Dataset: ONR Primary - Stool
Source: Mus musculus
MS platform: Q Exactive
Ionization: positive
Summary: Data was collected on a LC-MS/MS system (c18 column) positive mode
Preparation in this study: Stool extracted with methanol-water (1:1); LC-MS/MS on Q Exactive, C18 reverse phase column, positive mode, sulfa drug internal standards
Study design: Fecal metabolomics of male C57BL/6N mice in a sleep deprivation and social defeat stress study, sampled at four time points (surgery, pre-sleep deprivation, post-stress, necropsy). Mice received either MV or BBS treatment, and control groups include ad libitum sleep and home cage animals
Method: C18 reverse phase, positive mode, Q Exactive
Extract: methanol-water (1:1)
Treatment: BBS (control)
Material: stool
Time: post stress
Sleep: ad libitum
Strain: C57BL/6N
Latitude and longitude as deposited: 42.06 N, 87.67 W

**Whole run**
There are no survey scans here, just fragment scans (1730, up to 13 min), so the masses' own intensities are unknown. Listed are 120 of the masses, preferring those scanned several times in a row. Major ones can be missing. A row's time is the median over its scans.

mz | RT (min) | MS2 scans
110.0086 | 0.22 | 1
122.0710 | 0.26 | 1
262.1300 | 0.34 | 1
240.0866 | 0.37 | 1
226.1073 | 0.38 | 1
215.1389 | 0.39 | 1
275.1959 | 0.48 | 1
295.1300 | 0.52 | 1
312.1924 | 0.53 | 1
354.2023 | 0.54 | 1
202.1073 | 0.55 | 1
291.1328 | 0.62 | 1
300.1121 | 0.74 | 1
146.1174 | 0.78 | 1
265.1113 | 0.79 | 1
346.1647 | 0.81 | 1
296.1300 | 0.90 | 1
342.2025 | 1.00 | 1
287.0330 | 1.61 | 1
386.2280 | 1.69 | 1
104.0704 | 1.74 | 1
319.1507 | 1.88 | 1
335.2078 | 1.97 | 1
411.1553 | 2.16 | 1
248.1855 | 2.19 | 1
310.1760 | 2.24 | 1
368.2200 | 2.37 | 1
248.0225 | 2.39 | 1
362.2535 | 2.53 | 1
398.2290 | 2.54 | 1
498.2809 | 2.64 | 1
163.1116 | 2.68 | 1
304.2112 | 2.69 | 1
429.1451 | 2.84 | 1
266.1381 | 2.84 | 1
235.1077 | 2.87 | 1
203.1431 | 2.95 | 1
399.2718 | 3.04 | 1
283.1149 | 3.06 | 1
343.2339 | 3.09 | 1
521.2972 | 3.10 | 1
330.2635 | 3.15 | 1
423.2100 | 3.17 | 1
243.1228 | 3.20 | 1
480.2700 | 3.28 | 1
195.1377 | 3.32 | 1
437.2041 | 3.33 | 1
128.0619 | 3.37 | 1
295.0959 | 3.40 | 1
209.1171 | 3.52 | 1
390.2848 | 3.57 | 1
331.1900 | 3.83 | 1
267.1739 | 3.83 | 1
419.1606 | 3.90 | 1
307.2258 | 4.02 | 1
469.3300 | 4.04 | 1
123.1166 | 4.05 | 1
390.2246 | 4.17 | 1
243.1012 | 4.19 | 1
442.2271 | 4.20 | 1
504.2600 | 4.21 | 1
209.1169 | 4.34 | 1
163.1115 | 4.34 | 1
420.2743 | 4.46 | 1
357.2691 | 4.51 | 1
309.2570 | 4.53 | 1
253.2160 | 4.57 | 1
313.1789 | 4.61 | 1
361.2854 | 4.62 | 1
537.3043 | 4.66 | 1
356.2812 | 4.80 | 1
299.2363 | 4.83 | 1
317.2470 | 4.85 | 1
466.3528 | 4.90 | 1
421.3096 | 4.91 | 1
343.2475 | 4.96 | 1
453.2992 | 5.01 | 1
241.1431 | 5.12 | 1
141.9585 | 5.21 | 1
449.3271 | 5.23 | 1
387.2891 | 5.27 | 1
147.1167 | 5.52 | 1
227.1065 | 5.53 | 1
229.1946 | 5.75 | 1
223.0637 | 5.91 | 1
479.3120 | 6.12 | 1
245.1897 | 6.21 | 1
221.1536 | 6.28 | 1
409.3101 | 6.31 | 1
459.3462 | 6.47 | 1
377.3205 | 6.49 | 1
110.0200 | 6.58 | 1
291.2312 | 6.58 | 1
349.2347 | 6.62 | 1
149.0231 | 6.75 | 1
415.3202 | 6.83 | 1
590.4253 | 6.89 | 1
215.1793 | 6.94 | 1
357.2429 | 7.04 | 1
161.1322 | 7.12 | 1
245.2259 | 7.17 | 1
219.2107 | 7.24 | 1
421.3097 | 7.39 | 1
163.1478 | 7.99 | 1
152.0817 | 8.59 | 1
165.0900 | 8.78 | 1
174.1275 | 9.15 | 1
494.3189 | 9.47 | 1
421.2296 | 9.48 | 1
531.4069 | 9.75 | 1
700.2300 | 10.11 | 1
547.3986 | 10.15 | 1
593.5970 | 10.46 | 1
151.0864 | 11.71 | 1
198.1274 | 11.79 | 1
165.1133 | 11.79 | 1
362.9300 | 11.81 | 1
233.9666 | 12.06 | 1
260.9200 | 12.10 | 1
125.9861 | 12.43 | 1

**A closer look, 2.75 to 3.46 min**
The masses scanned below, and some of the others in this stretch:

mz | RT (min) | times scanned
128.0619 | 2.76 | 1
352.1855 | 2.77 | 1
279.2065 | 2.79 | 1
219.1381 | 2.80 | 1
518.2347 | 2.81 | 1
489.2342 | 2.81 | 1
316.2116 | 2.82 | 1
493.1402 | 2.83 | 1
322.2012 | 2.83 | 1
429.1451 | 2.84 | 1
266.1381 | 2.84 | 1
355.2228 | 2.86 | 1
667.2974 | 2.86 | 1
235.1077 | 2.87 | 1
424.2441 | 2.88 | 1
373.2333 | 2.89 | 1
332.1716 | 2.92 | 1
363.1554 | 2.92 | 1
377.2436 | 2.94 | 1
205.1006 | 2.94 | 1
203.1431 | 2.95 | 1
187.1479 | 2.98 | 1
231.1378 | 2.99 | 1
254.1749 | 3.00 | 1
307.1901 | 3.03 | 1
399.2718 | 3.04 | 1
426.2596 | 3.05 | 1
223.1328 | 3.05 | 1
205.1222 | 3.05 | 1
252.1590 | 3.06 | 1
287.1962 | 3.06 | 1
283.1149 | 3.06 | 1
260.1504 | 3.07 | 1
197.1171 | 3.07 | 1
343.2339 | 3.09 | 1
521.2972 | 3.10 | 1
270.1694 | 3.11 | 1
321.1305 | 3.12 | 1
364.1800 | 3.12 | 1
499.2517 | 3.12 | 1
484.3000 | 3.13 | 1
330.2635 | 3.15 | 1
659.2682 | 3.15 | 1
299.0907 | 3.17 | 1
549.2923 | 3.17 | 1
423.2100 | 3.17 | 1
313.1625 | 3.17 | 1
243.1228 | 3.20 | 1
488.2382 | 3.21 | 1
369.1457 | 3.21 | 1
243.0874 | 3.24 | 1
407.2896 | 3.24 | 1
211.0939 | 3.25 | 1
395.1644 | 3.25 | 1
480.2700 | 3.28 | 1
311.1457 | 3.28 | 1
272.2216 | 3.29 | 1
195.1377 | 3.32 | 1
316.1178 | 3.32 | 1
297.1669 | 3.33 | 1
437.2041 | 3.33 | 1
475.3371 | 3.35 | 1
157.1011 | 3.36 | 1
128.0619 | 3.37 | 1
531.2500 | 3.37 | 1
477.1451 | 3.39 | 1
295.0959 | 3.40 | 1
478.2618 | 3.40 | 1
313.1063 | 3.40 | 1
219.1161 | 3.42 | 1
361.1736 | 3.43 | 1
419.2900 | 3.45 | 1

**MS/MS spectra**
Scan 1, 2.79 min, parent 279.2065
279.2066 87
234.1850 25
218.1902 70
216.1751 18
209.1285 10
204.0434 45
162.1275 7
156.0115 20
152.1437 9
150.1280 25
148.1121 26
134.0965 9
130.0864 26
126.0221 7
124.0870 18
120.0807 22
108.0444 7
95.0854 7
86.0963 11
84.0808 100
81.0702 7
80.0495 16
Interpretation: Mass differences fit CH3NO to 234.1850. Low-mass fragments fit 162.1275 C11H16N+, 152.1437 C10H18N+, 150.1280 C10H16N+, 148.1121 C10H14N+, 134.0965 C9H12N+, 130.0864 C6H12NO2+, 120.0807 C8H10N+, 108.0444 C6H6NO+, 95.0854 C7H11+, 86.0963 C5H12N+, 84.0808 C5H10N+, 81.0702 C6H9+, 80.0495 C5H6N+. Commonly read as 120.0807 (phenylalanine immonium), 84.0808 (lysine or pipecolate immonium), though other structures fit. Formula: undetermined. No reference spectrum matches.

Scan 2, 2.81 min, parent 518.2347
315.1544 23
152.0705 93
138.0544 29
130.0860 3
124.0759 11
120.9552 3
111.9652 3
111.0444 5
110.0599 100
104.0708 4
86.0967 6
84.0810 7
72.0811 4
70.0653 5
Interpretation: Mass differences fit C8H13NO5 to 315.1544. Low-mass fragments fit 152.0705 C8H10NO2+, 124.0759 C7H10NO+, 110.0599 C6H8NO+, 86.0967 C5H12N+, 84.0810 C5H10N+. Ranked ion formulas (unconfirmed): C23H40N3O6S2+, score 0.38. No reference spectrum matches.

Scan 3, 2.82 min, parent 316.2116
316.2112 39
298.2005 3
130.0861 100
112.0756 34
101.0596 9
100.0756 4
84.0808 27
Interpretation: Ion C16H30NO5+, likely [M+H]+ of C16H29NO5; structure open.
Peak formulas, by exact mass:
316.2112 = C16H30NO5+ (precursor)
130.0861 = C6H12NO2+
112.0756 = C6H10NO+
101.0596 = C5H9O2+
100.0756 = C5H10NO+
84.0808 = C5H10N+

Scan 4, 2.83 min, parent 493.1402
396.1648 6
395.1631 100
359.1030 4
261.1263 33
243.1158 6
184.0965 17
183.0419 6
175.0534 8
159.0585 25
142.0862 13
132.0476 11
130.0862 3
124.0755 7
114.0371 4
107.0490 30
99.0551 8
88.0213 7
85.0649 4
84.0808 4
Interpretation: Ion C19H30N2O9PS+, likely [M+H]+ of C19H29N2O9PS; structure open.
Chance of each structure for C19H29N2O9PS [M+H]+:
CC(C)(COP(=O)(O)O)C(O)C(=O)NCCC(=O)NCCSC(=O)Cc1ccc(O)cc1 (in silico) (19%)
other (81%)
Peak formulas, by exact mass:
395.1631 = C19H27N2O5S+ (loss of H3PO4)
184.0965 = C9H14NO3+
183.0419 = C5H12O5P+
159.0585 = C6H11N2OS+
142.0862 = C7H12NO2+
132.0476 = C5H10NOS+
124.0755 = C7H10NO+
107.0490 = C7H7O+
99.0551 = C4H7N2O+
88.0213 = C3H6NS+
85.0649 = C5H9O+
84.0808 = C5H10N+

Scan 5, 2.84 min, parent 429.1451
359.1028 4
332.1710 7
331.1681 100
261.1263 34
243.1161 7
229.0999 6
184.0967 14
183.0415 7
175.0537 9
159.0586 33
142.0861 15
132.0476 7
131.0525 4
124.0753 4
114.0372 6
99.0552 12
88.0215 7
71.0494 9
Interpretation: Ion C15H30N2O8PS+, likely [M+H]+ of C15H29N2O8PS; structure open. Class: Carboxylic acids and derivatives.
Chance of each structure for C15H29N2O8PS [M+H]+:
butanoyl-4'-phosphopantetheine, CCCC(=O)SCCNC(=O)CCNC(=O)C(O)C(C)(C)COP(=O)(O)O (48%)
other (52%)
Peak formulas, by exact mass:
359.1028 = C11H24N2O7PS+ (loss of C4H6O)
331.1681 = C15H27N2O4S+ (loss of H3PO4)
261.1263 = C11H21N2O3S+
243.1161 = C11H19N2O2S+
229.0999 = C10H17N2O2S+
184.0967 = C9H14NO3+
183.0415 = C5H12O5P+
159.0586 = C6H11N2OS+
142.0861 = C7H12NO2+
132.0476 = C5H10NOS+
114.0372 = C5H8NS+
99.0552 = C4H7N2O+
88.0215 = C3H6NS+
71.0494 = C4H7O+

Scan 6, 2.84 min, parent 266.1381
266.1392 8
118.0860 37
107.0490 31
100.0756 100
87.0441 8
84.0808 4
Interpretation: Composition C14H20NO4+; not identified further.
Peak formulas, by exact mass:
266.1392 = C14H20NO4+ (precursor)
118.0860 = C5H12NO2+
107.0490 = C7H7O+
100.0756 = C5H10NO+
87.0441 = C4H7O2+
84.0808 = C5H10N+

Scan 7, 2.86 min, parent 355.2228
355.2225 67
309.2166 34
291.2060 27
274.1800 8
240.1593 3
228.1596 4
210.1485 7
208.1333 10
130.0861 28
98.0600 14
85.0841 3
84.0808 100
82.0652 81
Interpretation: Tentative composition C18H31N2O5+. This ion alone may not settle the call.
Peak formulas, by exact mass:
355.2225 = C18H31N2O5+ (precursor)
309.2166 = C17H29N2O3+ (loss of CH2O2)
291.2060 = C17H27N2O2+ (loss of CH2O2 + H2O)
274.1800 = C17H24NO2+
228.1596 = C12H22NO3+
210.1485 = C12H20NO2+
208.1333 = C12H18NO2+
130.0861 = C6H12NO2+
98.0600 = C5H8NO+
84.0808 = C5H10N+
82.0652 = C5H8N+

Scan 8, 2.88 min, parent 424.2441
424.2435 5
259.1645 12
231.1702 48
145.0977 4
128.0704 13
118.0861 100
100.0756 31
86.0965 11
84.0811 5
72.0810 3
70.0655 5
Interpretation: Ion C21H34N3O6+, likely [M+H]+ of C21H33N3O6; structure open. Class: Carboxylic acids and derivatives.
Peak formulas, by exact mass:
424.2435 = C21H34N3O6+ (precursor)
259.1645 = C12H23N2O4+
231.1702 = C11H23N2O3+
145.0977 = C6H13N2O2+
128.0704 = C6H10NO2+
118.0861 = C5H12NO2+
100.0756 = C5H10NO+
86.0965 = C5H12N+
84.0811 = C5H10N+
70.0655 = C4H8N+

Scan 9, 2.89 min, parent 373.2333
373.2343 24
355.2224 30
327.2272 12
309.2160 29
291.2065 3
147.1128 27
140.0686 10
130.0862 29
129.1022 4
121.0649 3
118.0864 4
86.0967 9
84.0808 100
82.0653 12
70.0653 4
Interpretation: Ion C18H33N2O6+, likely [M+H]+ of C18H32N2O6; structure open. Class: Carboxylic acids and derivatives.
Peak formulas, by exact mass:
373.2343 = C18H33N2O6+ (precursor)
355.2224 = C18H31N2O5+ (loss of H2O)
327.2272 = C17H31N2O4+ (loss of CH2O2)
309.2160 = C17H29N2O3+ (loss of CH2O2 + H2O)
147.1128 = C6H15N2O2+
130.0862 = C6H12NO2+
129.1022 = C6H13N2O+
86.0967 = C5H12N+
84.0808 = C5H10N+
82.0653 = C5H8N+
70.0653 = C4H8N+

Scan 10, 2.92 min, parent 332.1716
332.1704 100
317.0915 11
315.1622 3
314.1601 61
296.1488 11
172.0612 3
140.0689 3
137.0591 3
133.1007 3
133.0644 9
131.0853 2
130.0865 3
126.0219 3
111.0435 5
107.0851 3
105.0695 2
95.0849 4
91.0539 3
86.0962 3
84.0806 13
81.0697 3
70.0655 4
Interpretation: Best formula C16H21N5O3 as [M+H]+; not identified further.
Peak formulas, by exact mass:
332.1704 = C16H22N5O3+ (precursor)
314.1601 = C16H20N5O2+ (loss of H2O)
172.0612 = C8H6N5+
137.0591 = C8H9O2+
133.1007 = C10H13+
133.0644 = C9H9O+
131.0853 = C10H11+
130.0865 = C6H12NO2+
111.0435 = C6H7O2+
107.0851 = C8H11+
105.0695 = C8H9+
95.0849 = C7H11+
91.0539 = C7H7+
86.0962 = C5H12N+
84.0806 = C5H10N+
81.0697 = C6H9+
70.0655 = C4H8N+

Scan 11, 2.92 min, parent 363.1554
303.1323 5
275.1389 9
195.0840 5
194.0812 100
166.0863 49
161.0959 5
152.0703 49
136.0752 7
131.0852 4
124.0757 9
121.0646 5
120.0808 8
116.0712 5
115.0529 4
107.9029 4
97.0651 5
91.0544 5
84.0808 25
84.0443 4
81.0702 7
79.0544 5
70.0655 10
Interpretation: Ion C18H23N2O6+, likely [M+H]+ of C18H22N2O6; structure open.
Peak formulas, by exact mass:
275.1389 = C15H19N2O3+ (loss of C3H4O3)
194.0812 = C10H12NO3+
166.0863 = C9H12NO2+
161.0959 = C11H13O+
152.0703 = C8H10NO2+
136.0752 = C8H10NO+
131.0852 = C10H11+
124.0757 = C7H10NO+
121.0646 = C8H9O+
120.0808 = C8H10N+
116.0712 = C5H10NO2+
97.0651 = C6H9O+
91.0544 = C7H7+
84.0808 = C5H10N+
84.0443 = C4H6NO+
81.0702 = C6H9+
79.0544 = C6H7+
70.0655 = C4H8N+

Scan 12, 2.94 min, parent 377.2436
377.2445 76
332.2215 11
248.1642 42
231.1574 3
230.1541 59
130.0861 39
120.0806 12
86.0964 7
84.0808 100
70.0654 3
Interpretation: Level 4: C21H32N2O4 | [M+H]+.
Peak formulas, by exact mass:
377.2445 = C21H33N2O4+ (precursor)
332.2215 = C20H30NO3+ (loss of CH3NO)
248.1642 = C15H22NO2+
230.1541 = C15H20NO+
130.0861 = C6H12NO2+
120.0806 = C8H10N+
86.0964 = C5H12N+
84.0808 = C5H10N+

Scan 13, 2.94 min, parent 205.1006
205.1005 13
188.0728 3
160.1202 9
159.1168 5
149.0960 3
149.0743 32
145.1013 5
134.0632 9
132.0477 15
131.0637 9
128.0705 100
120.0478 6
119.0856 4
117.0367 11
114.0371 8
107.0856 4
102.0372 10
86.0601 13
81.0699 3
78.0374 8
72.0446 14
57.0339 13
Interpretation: Ion C8H17N2O2S+, likely [M+H]+ of C8H16N2O2S; structure open. Class: Carboxylic acids and derivatives.
Chance of each structure for C8H16N2O2S [M+H]+:
CCC(=O)NCCC(=O)NCCS (in silico) (15%)
other (85%)
Peak formulas, by exact mass:
205.1005 = C8H17N2O2S+ (precursor)
149.0743 = C5H13N2OS+ (loss of C3H4O)
134.0632 = C5H12NOS+ (loss of C3H5NO)
132.0477 = C5H10NOS+ (loss of C3H7NO)
131.0637 = C5H11N2S+ (loss of C3H6O2)
128.0705 = C6H10NO2+ (loss of C2H7NS)
120.0478 = C4H10NOS+ (loss of C4H7NO)
117.0367 = C5H9OS+ (loss of C3H8N2O)
114.0371 = C5H8NS+ (loss of C3H9NO2)
107.0856 = C8H11+
102.0372 = C4H8NS+
86.0601 = C4H8NO+
78.0374 = C2H8NS+
72.0446 = C3H6NO+
57.0339 = C3H5O+

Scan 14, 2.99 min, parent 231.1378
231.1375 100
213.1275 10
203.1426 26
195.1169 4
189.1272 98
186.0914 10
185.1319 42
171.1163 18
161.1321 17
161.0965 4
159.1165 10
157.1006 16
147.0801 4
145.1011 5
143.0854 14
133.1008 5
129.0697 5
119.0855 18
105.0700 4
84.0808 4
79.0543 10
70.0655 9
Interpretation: Composition C15H19O2+; not identified further.
Peak formulas, by exact mass:
231.1375 = C15H19O2+ (precursor)
213.1275 = C15H17O+ (loss of H2O)
203.1426 = C14H19O+ (loss of CO)
195.1169 = C15H15+ (loss of 2 H2O)
189.1272 = C13H17O+ (loss of C2H2O)
185.1319 = C14H17+ (loss of CH2O2)
171.1163 = C13H15+ (loss of C2H4O2)
161.1321 = C12H17+ (loss of C3H2O2)
161.0965 = C11H13O+ (loss of C4H6O)
159.1165 = C12H15+ (loss of C3H4O2)
157.1006 = C12H13+ (loss of C3H6O2)
147.0801 = C10H11O+ (loss of C5H8O)
145.1011 = C11H13+ (loss of C4H6O2)
143.0854 = C11H11+ (loss of C4H8O2)
133.1008 = C10H13+ (loss of C5H6O2)
129.0697 = C10H9+
119.0855 = C9H11+
105.0700 = C8H9+
79.0543 = C6H7+

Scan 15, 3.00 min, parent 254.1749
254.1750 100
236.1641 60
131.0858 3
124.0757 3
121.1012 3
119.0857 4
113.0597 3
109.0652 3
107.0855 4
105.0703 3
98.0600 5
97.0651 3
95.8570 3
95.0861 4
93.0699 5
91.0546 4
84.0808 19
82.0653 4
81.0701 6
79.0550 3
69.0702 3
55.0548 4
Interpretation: Composition C14H24NO3+; not identified further.
Peak formulas, by exact mass:
254.1750 = C14H24NO3+ (precursor)
236.1641 = C14H22NO2+ (loss of H2O)
131.0858 = C10H11+
124.0757 = C7H10NO+
121.1012 = C9H13+
119.0857 = C9H11+
113.0597 = C6H9O2+
109.0652 = C7H9O+
107.0855 = C8H11+
105.0703 = C8H9+
98.0600 = C5H8NO+
97.0651 = C6H9O+
95.0861 = C7H11+
93.0699 = C7H9+
91.0546 = C7H7+
84.0808 = C5H10N+
82.0653 = C5H8N+
81.0701 = C6H9+
79.0550 = C6H7+
69.0702 = C5H9+
55.0548 = C4H7+

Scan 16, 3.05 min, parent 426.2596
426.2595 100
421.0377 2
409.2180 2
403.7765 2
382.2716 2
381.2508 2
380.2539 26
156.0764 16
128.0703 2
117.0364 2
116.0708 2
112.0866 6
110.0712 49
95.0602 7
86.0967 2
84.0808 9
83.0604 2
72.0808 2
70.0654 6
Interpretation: C21H36N3O6+ fits the precursor's mass; [M+H]+ of C21H35N3O6. Structure not assigned.
Peak formulas, by exact mass:
426.2595 = C21H36N3O6+ (precursor)
380.2539 = C20H34N3O4+ (loss of CH2O2)
156.0764 = C6H10N3O2+
116.0708 = C5H10NO2+
112.0866 = C5H10N3+
110.0712 = C5H8N3+
95.0602 = C5H7N2+
86.0967 = C5H12N+
84.0808 = C5H10N+
83.0604 = C4H7N2+
72.0808 = C4H10N+
70.0654 = C4H8N+

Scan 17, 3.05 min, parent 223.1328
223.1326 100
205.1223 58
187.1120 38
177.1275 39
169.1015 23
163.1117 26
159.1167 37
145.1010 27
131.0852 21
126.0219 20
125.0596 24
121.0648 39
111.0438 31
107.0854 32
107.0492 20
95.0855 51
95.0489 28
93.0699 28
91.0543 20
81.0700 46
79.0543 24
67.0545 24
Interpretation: Mass differences fit H2O to 205.1223, 2 H2O to 187.1120, CH2O2 to 177.1275, CH2O2 + H2O to 159.1167. Low-mass fragments fit 163.1117 C11H15O+, 159.1167 C12H15+, 145.1010 C11H13+, 131.0852 C10H11+, 125.0596 C7H9O2+, 121.0648 C8H9O+, 111.0438 C6H7O2+, 107.0854 C8H11+, 107.0492 C7H7O+, 95.0855 C7H11+, 95.0489 C6H7O+, 93.0699 C7H9+, 91.0543 C7H7+, 81.0700 C6H9+, 79.0543 C6H7+, 67.0545 C5H7+. Commonly read as 91.0543 (benzyl or tropylium), though other structures fit. Formula: undetermined. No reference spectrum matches.

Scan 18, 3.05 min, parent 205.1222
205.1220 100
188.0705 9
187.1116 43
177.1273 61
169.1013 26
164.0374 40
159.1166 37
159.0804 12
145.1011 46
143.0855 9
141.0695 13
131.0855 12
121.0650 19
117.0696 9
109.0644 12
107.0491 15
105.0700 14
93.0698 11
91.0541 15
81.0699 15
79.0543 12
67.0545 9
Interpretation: Composition C13H17O2+; not identified further.
Peak formulas, by exact mass:
205.1220 = C13H17O2+ (precursor)
187.1116 = C13H15O+ (loss of H2O)
177.1273 = C12H17O+ (loss of CO)
169.1013 = C13H13+ (loss of 2 H2O)
159.1166 = C12H15+ (loss of CH2O2)
159.0804 = C11H11O+ (loss of C2H6O)
145.1011 = C11H13+ (loss of C2H4O2)
143.0855 = C11H11+ (loss of C2H6O2)
141.0695 = C11H9+
131.0855 = C10H11+ (loss of C3H6O2)
121.0650 = C8H9O+ (loss of C5H8O)
117.0696 = C9H9+ (loss of C4H8O2)
109.0644 = C7H9O+ (loss of C6H8O)
107.0491 = C7H7O+ (loss of C6H10O)
105.0700 = C8H9+
93.0698 = C7H9+
91.0541 = C7H7+
81.0699 = C6H9+
79.0543 = C6H7+
67.0545 = C5H7+

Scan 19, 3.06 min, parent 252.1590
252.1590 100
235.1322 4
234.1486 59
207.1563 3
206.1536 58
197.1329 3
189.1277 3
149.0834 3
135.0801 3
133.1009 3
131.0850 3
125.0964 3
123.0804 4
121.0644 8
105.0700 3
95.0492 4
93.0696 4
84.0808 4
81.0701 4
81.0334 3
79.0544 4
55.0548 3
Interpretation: Composition C14H22NO3+; not identified further.
Peak formulas, by exact mass:
252.1590 = C14H22NO3+ (precursor)
235.1322 = C14H19O3+ (loss of NH3)
234.1486 = C14H20NO2+ (loss of H2O)
206.1536 = C13H20NO+ (loss of CH2O2)
189.1277 = C13H17O+ (loss of CH5NO2)
135.0801 = C9H11O+
133.1009 = C10H13+
131.0850 = C10H11+
125.0964 = C8H13O+
123.0804 = C8H11O+
121.0644 = C8H9O+
105.0700 = C8H9+
95.0492 = C6H7O+
93.0696 = C7H9+
84.0808 = C5H10N+
81.0701 = C6H9+
81.0334 = C5H5O+
79.0544 = C6H7+
55.0548 = C4H7+

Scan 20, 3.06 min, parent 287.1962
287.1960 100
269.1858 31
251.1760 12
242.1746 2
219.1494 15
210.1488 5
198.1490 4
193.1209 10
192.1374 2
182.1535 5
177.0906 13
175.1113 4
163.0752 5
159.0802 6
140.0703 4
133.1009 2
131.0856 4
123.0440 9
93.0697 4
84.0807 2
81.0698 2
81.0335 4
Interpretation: Tentative composition C14H27N2O4+. A better scan would help confirm this.
Peak formulas, by exact mass:
287.1960 = C14H27N2O4+ (precursor)
269.1858 = C14H25N2O3+ (loss of H2O)
251.1760 = C14H23N2O2+ (loss of 2 H2O)
242.1746 = C13H24NO3+ (loss of CH3NO)
219.1494 = C13H19N2O+
210.1488 = C12H20NO2+ (loss of C2H7NO2)
198.1490 = C11H20NO2+ (loss of C3H7NO2)
192.1374 = C12H18NO+
182.1535 = C11H20NO+
177.0906 = C11H13O2+
175.1113 = C12H15O+
159.0802 = C11H11O+
140.0703 = C7H10NO2+
133.1009 = C10H13+
131.0856 = C10H11+
123.0440 = C7H7O2+
93.0697 = C7H9+
84.0807 = C5H10N+
81.0698 = C6H9+
81.0335 = C5H5O+

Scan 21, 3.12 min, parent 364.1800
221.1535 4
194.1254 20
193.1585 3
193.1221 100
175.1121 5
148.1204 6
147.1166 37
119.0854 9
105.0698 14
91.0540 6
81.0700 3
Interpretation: Tentative composition C16H30NO6S+. A better scan would help confirm this.
Peak formulas, by exact mass:
221.1535 = C14H21O2+
193.1221 = C12H17O2+
175.1121 = C12H15O+
147.1166 = C11H15+
119.0854 = C9H11+
105.0698 = C8H9+
91.0540 = C7H7+

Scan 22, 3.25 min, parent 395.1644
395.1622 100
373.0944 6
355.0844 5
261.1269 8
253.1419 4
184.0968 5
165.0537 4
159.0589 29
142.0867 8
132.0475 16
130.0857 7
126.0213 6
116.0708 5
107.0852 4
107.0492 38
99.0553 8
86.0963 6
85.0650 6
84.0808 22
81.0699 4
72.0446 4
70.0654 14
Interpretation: Ion C19H27N2O5S+, likely [M+H-H2O]+ of C19H28N2O6S; structure open. A better scan would help confirm this.
Chance of each structure for C19H28N2O6S [M+H-H2O]+:
CC(C)(CO)C(O)C(=O)NCCC(=O)NCCSC(=O)Cc1ccc(O)cc1 (in silico) (14%)
other (86%)
Peak formulas, by exact mass:
395.1622 = C19H27N2O5S+ (precursor)
261.1269 = C11H21N2O3S+
184.0968 = C9H14NO3+
165.0537 = C9H9O3+
159.0589 = C6H11N2OS+
142.0867 = C7H12NO2+
132.0475 = C5H10NOS+
130.0857 = C6H12NO2+
126.0213 = C2H8NO3S+
116.0708 = C5H10NO2+
107.0852 = C8H11+
107.0492 = C7H7O+
99.0553 = C4H7N2O+
86.0963 = C5H12N+
85.0650 = C5H9O+
84.0808 = C5H10N+
81.0699 = C6H9+
72.0446 = C3H6NO+
70.0654 = C4H8N+

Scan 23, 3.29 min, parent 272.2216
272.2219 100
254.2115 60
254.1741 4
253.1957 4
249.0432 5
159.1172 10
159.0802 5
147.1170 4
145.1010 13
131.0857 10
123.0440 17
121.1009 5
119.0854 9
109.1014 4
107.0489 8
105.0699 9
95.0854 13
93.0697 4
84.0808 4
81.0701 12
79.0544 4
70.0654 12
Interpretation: Composition C15H30NO3+; not identified further. A better scan would help confirm this.
Peak formulas, by exact mass:
272.2219 = C15H30NO3+ (precursor)
254.2115 = C15H28NO2+ (loss of H2O)
159.1172 = C12H15+
147.1170 = C11H15+
145.1010 = C11H13+
131.0857 = C10H11+
123.0440 = C7H7O2+
121.1009 = C9H13+
119.0854 = C9H11+
109.1014 = C8H13+
107.0489 = C7H7O+
105.0699 = C8H9+
95.0854 = C7H11+
93.0697 = C7H9+
84.0808 = C5H10N+
81.0701 = C6H9+
79.0544 = C6H7+
70.0654 = C4H8N+

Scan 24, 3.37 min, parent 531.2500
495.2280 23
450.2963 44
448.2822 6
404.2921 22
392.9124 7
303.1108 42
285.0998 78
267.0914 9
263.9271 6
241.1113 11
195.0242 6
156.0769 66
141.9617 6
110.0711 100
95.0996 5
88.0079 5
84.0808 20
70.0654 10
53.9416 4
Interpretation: Mass differences fit 2 H2O to 495.2280. Low-mass fragments fit 156.0769 C6H10N3O2+, 110.0711 C5H8N3+, 84.0808 C5H10N+, 70.0654 C4H8N+. Commonly read as 110.0711 (histidine immonium), 84.0808 (lysine or pipecolate immonium), though other structures fit. Formula: undetermined. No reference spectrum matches.

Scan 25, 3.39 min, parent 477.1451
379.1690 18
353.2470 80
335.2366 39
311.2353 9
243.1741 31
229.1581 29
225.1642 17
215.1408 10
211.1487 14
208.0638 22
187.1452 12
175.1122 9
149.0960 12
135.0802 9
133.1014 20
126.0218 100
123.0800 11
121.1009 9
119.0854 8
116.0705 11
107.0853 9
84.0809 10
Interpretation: Ion C19H30N2O8PS+, likely [M+H]+ of C19H29N2O8PS; structure open. A better scan would help confirm this.
Chance of each structure for C19H29N2O8PS [M+H]+:
CC(C)(COP(=O)(O)O)C(O)C(=O)NCCC(=O)NCCSC(=O)Cc1ccccc1 (in silico) (18%)
other (82%)
Peak formulas, by exact mass:
379.1690 = C19H27N2O4S+ (loss of H3PO4)
243.1741 = C17H23O+
229.1581 = C16H21O+
225.1642 = C17H21+
211.1487 = C16H19+
208.0638 = C7H14NO4S+
175.1122 = C12H15O+
149.0960 = C10H13O+
135.0802 = C9H11O+
133.1014 = C10H13+
126.0218 = C2H8NO3S+
123.0800 = C8H11O+
121.1009 = C9H13+
119.0854 = C9H11+
116.0705 = C5H10NO2+
107.0853 = C8H11+
84.0809 = C5H10N+

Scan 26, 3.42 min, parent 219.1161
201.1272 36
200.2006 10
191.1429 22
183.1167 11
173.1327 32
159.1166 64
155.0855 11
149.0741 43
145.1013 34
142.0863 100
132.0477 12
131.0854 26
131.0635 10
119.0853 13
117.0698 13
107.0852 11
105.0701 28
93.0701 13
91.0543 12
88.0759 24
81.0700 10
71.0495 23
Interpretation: Tentatively N-[3-oxo-3-(2-sulfanylethylamino)propyl]butanamide, CCCC(=O)NCCC(=O)NCCS (C9H18N2O2S, [M+H]+).
Chance of each structure for C9H18N2O2S [M+H]+:
N-[3-oxo-3-(2-sulfanylethylamino)propyl]butanamide, CCCC(=O)NCCC(=O)NCCS (56%)
other (44%)
Peak formulas, by exact mass:
149.0741 = C5H13N2OS+ (loss of C4H6O)
142.0863 = C7H12NO2+ (loss of C2H7NS)
132.0477 = C5H10NOS+ (loss of C4H9NO)
131.0635 = C5H11N2S+ (loss of C4H8O2)
119.0853 = C9H11+
117.0698 = C9H9+
107.0852 = C8H11+
105.0701 = C8H9+
93.0701 = C7H9+
91.0543 = C7H7+
88.0759 = C4H10NO+
81.0700 = C6H9+
71.0495 = C4H7O+

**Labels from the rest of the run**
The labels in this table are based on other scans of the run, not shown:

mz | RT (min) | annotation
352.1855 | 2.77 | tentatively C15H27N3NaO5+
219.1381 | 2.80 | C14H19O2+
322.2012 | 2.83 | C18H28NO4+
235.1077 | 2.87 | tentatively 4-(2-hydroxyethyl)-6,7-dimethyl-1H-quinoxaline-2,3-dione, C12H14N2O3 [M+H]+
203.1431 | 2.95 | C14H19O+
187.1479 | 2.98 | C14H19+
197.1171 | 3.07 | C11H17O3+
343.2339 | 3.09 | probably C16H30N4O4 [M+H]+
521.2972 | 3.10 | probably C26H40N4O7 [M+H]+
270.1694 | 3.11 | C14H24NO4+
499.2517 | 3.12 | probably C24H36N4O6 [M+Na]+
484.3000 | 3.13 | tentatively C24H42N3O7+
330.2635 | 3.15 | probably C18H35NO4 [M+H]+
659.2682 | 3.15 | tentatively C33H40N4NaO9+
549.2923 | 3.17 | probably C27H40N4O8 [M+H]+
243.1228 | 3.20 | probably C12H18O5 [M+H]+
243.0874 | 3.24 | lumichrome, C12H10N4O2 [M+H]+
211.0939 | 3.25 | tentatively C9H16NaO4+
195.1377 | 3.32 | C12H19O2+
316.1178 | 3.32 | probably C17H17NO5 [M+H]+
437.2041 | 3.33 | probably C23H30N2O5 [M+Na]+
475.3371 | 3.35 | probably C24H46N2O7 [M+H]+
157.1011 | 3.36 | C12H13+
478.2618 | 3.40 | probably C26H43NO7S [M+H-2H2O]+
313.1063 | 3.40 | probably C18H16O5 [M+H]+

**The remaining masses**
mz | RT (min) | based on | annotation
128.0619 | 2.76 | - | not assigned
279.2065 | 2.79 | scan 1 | not assigned
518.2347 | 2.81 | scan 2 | not assigned
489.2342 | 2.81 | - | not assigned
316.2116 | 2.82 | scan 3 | probably C16H29NO5 [M+H]+
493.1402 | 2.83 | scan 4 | probably C19H29N2O9PS [M+H]+
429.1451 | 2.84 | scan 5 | probably C15H29N2O8PS [M+H]+
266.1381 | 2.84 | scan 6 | C14H20NO4+
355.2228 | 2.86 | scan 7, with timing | probably [M+H-H2O]+ of the molecule that gives 373.2333 (C18H32N2O6)
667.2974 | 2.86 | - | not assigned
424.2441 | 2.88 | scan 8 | probably C21H33N3O6 [M+H]+
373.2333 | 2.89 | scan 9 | probably C18H32N2O6 [M+H]+
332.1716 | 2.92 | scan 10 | probably C16H21N5O3 [M+H]+
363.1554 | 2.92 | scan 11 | probably C18H22N2O6 [M+H]+
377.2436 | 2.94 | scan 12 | probably C21H32N2O4 [M+H]+
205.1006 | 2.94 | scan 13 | probably C8H16N2O2S [M+H]+
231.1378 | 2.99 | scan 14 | C15H19O2+
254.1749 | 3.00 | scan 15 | C14H24NO3+
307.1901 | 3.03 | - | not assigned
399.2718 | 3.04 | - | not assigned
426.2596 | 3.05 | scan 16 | probably C21H35N3O6 [M+H]+
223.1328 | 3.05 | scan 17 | not assigned
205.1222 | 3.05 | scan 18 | C13H17O2+
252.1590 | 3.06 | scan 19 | C14H22NO3+
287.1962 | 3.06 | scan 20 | tentatively C14H27N2O4+
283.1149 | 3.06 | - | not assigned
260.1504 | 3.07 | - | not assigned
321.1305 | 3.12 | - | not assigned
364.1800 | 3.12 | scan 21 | tentatively C16H30NO6S+
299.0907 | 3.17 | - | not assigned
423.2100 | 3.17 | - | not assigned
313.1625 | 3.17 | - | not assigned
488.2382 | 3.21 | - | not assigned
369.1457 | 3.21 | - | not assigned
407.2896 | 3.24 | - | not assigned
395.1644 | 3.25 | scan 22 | probably C19H28N2O6S [M+H-H2O]+
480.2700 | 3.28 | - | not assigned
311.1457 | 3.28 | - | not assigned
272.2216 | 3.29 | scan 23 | probably C15H30NO3+
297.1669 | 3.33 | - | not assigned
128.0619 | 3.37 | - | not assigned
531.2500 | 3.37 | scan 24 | not assigned
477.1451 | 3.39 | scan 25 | probably C19H29N2O8PS [M+H]+
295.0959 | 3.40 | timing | probably [M+H-H2O]+ of the molecule that gives 313.1063 (C18H16O5)
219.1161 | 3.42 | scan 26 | tentatively N-[3-oxo-3-(2-sulfanylethylamino)propyl]butanamide, C9H18N2O2S [M+H]+
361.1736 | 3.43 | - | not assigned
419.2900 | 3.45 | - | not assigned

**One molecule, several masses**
- At 2.89 min, 2 masses probably come from one molecule, C18H32N2O6: 373.2333 [M+H]+ and 355.2228 [M+H-H2O]+.
- At 3.40 min, 2 masses probably come from one molecule, C18H16O5: 313.1063 [M+H]+ and 295.0959 [M+H-H2O]+.